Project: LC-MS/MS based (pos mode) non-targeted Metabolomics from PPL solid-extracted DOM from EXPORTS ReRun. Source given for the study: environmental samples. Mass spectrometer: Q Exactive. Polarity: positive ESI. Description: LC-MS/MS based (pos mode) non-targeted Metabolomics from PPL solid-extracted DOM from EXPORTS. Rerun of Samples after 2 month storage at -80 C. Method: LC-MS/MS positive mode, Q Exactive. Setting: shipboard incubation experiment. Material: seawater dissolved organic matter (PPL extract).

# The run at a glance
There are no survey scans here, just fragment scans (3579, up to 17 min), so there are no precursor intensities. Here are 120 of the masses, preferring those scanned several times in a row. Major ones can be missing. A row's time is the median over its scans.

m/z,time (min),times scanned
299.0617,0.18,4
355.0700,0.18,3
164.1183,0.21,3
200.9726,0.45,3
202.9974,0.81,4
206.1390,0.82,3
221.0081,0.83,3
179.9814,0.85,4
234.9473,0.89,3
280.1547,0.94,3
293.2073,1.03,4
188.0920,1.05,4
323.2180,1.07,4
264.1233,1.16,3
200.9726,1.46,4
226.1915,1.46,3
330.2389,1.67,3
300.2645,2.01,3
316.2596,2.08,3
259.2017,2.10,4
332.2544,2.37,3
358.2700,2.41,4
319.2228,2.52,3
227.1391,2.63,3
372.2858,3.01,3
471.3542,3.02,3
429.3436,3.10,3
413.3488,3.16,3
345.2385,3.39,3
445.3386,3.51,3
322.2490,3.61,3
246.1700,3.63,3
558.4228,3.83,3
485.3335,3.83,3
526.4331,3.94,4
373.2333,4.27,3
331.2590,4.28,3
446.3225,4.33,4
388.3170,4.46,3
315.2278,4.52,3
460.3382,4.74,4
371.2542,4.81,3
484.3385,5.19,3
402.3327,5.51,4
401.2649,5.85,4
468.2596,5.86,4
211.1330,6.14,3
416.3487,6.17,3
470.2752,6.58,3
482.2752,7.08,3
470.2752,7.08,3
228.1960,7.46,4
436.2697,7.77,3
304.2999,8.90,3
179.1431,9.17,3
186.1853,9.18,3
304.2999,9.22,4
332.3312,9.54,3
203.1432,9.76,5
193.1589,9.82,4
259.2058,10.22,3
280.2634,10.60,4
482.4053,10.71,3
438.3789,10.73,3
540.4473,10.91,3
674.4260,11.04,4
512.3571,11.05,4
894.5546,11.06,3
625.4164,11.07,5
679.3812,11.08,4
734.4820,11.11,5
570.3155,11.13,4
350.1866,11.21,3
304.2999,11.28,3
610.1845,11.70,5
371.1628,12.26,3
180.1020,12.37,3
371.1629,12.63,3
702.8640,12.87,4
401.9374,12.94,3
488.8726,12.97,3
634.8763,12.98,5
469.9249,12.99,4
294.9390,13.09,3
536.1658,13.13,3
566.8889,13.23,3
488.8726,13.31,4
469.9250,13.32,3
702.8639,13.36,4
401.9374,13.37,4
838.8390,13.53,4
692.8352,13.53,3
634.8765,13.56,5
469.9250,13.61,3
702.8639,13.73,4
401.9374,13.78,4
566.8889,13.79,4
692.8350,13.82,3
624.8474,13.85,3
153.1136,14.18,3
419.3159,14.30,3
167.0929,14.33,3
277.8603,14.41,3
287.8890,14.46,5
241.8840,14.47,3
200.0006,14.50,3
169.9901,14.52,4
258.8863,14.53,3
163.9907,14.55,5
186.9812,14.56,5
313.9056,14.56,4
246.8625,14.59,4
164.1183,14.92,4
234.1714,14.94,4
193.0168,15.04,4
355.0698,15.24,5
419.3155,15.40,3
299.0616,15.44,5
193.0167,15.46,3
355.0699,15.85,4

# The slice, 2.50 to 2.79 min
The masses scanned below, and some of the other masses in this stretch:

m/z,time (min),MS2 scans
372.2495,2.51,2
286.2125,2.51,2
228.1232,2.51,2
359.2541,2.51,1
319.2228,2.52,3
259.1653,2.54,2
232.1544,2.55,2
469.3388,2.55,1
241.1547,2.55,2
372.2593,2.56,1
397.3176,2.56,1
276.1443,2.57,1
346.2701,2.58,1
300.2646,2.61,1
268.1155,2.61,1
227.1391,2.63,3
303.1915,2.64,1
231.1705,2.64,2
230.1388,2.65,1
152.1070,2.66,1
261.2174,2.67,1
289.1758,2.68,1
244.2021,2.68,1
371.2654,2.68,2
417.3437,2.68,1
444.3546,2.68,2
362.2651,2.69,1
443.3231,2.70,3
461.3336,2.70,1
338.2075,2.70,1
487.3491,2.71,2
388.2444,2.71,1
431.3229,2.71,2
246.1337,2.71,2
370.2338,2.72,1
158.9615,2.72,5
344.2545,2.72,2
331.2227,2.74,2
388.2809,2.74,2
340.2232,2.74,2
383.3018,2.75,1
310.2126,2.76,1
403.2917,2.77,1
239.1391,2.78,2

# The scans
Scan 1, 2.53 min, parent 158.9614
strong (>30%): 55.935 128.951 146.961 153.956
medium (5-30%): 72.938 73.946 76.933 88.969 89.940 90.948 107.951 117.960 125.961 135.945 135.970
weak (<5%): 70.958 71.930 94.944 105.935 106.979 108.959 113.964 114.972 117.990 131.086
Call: Reads as salt cluster ion.

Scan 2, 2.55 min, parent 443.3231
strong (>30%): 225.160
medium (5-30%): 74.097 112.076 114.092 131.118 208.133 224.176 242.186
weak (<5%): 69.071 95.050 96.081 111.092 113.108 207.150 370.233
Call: C22H43N4O5+; most likely C22H42N4O5 as [M+H]+. No structure assigned. A better scan would help confirm this.
Chance of each structure for C22H42N4O5 [M+H]+:
0.13 NCCCCCCNC(=O)CCCCC(=O)NCCCCCCNC(=O)CCC(=O)O (in silico)
0.87 other
Assigned peaks:
74.097: C4H12N+
96.081: C6H10N+
112.076: C6H10NO+
114.092: C6H12NO+
131.118: C6H15N2O+
208.133: C12H18NO2+
224.176: C12H22N3O+
225.160: C12H21N2O2+

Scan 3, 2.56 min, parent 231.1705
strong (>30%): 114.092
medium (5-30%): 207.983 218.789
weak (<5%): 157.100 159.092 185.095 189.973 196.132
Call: Tentative composition C11H23N2O3+.
Assigned peaks:
114.092: C6H12NO+

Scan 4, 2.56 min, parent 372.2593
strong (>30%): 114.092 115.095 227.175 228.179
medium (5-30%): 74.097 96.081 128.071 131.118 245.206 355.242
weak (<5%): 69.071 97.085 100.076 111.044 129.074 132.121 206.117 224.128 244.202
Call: The ion is C16H38NO8+. A better scan would help confirm this.

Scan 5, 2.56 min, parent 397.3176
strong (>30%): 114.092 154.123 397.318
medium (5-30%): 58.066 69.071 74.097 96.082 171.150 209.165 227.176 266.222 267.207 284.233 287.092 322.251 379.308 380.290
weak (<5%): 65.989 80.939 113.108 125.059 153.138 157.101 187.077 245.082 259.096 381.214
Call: C21H41N4O3+; most likely C21H40N4O3 as [M+H]+. No structure assigned.
Assigned peaks:
58.066: C3H8N+
69.071: C5H9+
74.097: C4H12N+
96.082: C6H10N+
113.108: C6H13N2+
114.092: C6H12NO+
125.059: C7H9O2+
153.138: C9H17N2+
154.123: C9H16NO+
157.101: C12H13+
171.150: C9H19N2O+
209.165: C12H21N2O+
227.176: C12H23N2O2+
267.207: C15H27N2O2+
379.308: C21H39N4O2+
397.318: C21H41N4O3+ precursor

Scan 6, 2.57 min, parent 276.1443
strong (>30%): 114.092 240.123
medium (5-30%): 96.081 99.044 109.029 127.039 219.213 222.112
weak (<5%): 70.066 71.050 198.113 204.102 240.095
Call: C12H22NO6+; most likely C12H21NO6 as [M+H]+. No structure assigned.
Assigned peaks:
96.081: C6H10N+
99.044: C5H7O2+
109.029: C6H5O2+
114.092: C6H12NO+
127.039: C6H7O3+
222.112: C12H16NO3+
240.123: C12H18NO4+

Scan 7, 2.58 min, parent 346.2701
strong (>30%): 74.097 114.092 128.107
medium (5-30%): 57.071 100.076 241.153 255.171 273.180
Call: Tentative composition C17H36N3O4+. This ion alone may not settle the call.
Assigned peaks:
57.071: C4H9+
74.097: C4H12N+
100.076: C5H10NO+
114.092: C6H12NO+
128.107: C7H14NO+

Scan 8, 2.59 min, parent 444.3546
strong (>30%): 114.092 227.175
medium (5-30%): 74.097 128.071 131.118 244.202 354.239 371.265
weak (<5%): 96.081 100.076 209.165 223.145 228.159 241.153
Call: Fragments with one fitting formula: 131.118 C6H15N2O+, 128.071 C6H10NO2+, 114.092 C6H12NO+, 74.097 C4H12N+.

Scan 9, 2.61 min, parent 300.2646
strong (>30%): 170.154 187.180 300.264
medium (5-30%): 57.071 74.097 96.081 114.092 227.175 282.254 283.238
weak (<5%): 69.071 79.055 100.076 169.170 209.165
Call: C16H34N3O2+; most likely C16H33N3O2 as [M+H]+. No structure assigned.
Assigned peaks:
57.071: C4H9+
74.097: C4H12N+
96.081: C6H10N+
114.092: C6H12NO+
170.154: C10H20NO+
187.180: C10H23N2O+
227.175: C12H23N2O2+
282.254: C16H32N3O+
283.238: C16H31N2O2+
300.264: C16H34N3O2+ precursor

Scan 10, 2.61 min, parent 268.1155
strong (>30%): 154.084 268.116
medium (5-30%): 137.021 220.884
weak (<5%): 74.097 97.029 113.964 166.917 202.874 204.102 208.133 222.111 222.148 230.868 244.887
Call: C11H19NNaO5+; most likely C11H19NO5 as [M+Na]+. No structure assigned.
Assigned peaks:
74.097: C4H12N+
97.029: C5H5O2+
137.021: C5H6NaO3+
154.084: C6H13NNaO2+
222.111: C10H17NNaO3+
268.116: C11H19NNaO5+ precursor

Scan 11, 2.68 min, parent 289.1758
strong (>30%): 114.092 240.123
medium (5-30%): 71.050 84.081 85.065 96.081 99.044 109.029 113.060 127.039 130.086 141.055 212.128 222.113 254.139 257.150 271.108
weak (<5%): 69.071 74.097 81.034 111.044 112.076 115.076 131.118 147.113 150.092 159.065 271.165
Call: Tentative composition C13H25N2O5+.
Assigned peaks:
71.050: C4H7O+
84.081: C5H10N+
85.065: C5H9O+
96.081: C6H10N+
99.044: C5H7O2+
109.029: C6H5O2+
111.044: C6H7O2+
113.060: C6H9O2+
114.092: C6H12NO+
127.039: C6H7O3+
130.086: C6H12NO2+
141.055: C7H9O3+
147.113: C6H15N2O2+
212.128: C11H18NO3+
222.113: C12H16NO3+
240.123: C12H18NO4+
254.139: C13H20NO4+
257.150: C12H21N2O4+

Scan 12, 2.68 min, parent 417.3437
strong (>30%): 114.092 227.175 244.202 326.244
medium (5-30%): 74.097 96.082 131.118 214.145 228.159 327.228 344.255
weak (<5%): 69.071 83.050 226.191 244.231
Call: The ion is C21H45N4O4+. This ion alone may not settle the call.
Assigned peaks:
74.097: C4H12N+
96.082: C6H10N+
114.092: C6H12NO+
131.118: C6H15N2O+
214.145: C11H20NO3+
227.175: C12H23N2O2+
228.159: C12H22NO3+
244.202: C12H26N3O2+
344.255: C17H34N3O4+

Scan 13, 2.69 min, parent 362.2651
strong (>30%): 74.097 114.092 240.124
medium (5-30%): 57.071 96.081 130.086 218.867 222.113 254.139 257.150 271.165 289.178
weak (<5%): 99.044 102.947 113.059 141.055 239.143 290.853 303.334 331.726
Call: The ion is C17H36N3O5+. This ion alone may not settle the call.
Assigned peaks:
57.071: C4H9+
74.097: C4H12N+
96.081: C6H10N+
114.092: C6H12NO+
130.086: C6H12NO2+
141.055: C7H9O3+

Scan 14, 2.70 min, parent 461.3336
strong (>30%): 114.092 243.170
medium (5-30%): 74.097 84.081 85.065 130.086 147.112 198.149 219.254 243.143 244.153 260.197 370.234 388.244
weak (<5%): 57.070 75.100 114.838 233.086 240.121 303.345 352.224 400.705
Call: Tentative composition C22H45N4O6+. This ion alone may not settle the call.
Assigned peaks:
57.070: C4H9+
74.097: C4H12N+
84.081: C5H10N+
85.065: C5H9O+
114.092: C6H12NO+
130.086: C6H12NO2+
147.112: C6H15N2O2+
198.149: C11H20NO2+
243.170: C12H23N2O3+
260.197: C12H26N3O3+
388.244: C18H34N3O6+

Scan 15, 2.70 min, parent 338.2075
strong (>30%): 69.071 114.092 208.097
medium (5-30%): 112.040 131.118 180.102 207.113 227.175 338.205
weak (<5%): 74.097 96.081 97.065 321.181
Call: C17H28N3O4+; most likely C17H27N3O4 as [M+H]+. No structure assigned.
Assigned peaks:
69.071: C5H9+
74.097: C4H12N+
112.040: C5H6NO2+
114.092: C6H12NO+
131.118: C6H15N2O+
180.102: C10H14NO2+
207.113: C11H15N2O2+
208.097: C11H14NO3+
227.175: C12H23N2O2+
321.181: C17H25N2O4+
338.205: C17H28N3O4+ precursor

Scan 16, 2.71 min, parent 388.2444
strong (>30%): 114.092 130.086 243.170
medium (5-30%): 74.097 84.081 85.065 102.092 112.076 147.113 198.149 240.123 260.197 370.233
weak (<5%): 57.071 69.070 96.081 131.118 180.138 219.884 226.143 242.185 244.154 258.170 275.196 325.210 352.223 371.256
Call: The ion is C18H34N3O6+.
Assigned peaks:
69.070: C5H9+
74.097: C4H12N+
84.081: C5H10N+
85.065: C5H9O+
96.081: C6H10N+
102.092: C5H12NO+
112.076: C6H10NO+
114.092: C6H12NO+
130.086: C6H12NO2+
147.113: C6H15N2O2+
198.149: C11H20NO2+
240.123: C12H18NO4+
243.170: C12H23N2O3+
260.197: C12H26N3O3+

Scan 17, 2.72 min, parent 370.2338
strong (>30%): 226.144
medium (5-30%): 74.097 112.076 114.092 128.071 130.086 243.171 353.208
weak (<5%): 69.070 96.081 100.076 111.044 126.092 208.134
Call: The ion is C18H32N3O5+.
Assigned peaks:
74.097: C4H12N+
112.076: C6H10NO+
114.092: C6H12NO+
126.092: C7H12NO+
128.071: C6H10NO2+
130.086: C6H12NO2+
208.134: C12H18NO2+
226.144: C12H20NO3+
243.171: C12H23N2O3+
353.208: C18H29N2O5+

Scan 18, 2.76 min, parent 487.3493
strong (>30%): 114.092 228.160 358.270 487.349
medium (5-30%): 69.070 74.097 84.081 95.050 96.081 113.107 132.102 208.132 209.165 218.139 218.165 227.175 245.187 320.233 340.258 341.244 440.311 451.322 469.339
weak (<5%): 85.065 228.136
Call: C24H47N4O6+; most likely C24H46N4O6 as [M+H]+. No structure assigned.
Assigned peaks:
69.070: C5H9+
74.097: C4H12N+
84.081: C5H10N+
95.050: C6H7O+
96.081: C6H10N+
113.107: C6H13N2+
114.092: C6H12NO+
132.102: C6H14NO2+
209.165: C12H21N2O+
218.139: C10H20NO4+
228.160: C12H22NO3+
245.187: C12H25N2O3+
341.244: C18H33N2O4+
358.270: C18H36N3O4+
469.339: C24H45N4O5+
487.349: C24H47N4O6+ precursor

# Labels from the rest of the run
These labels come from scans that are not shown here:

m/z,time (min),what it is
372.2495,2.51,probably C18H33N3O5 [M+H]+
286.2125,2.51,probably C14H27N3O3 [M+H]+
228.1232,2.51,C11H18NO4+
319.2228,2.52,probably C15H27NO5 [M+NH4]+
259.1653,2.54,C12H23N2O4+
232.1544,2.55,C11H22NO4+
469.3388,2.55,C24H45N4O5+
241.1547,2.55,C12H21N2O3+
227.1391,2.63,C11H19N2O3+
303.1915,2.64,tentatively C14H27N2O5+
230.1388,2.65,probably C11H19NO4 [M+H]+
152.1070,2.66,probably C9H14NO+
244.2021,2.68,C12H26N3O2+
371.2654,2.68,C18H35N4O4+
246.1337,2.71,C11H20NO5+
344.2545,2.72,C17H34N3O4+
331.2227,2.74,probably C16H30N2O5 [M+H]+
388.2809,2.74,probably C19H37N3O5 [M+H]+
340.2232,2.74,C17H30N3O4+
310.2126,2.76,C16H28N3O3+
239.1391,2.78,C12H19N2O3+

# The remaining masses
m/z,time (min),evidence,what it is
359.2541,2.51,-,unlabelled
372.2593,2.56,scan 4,probably C16H38NO8+
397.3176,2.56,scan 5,probably C21H40N4O3 [M+H]+
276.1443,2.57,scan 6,probably C12H21NO6 [M+H]+
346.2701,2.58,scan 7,tentatively C17H36N3O4+
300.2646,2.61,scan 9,probably C16H33N3O2 [M+H]+
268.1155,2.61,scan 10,probably C11H19NO5 [M+Na]+
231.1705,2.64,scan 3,tentatively C11H23N2O3+
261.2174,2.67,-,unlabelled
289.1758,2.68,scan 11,tentatively C13H25N2O5+
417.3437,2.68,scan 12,probably C21H45N4O4+
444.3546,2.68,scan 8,unlabelled
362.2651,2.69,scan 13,probably C17H36N3O5+
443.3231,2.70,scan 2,probably C22H42N4O5 [M+H]+
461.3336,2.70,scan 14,tentatively C22H45N4O6+
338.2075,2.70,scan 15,probably C17H27N3O4 [M+H]+
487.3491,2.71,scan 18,probably C24H46N4O6 [M+H]+
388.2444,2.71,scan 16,C18H34N3O6+
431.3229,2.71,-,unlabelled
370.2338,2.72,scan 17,C18H32N3O5+
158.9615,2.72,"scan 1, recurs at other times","probably a salt cluster ion (perhaps background, or a peak's tail)"
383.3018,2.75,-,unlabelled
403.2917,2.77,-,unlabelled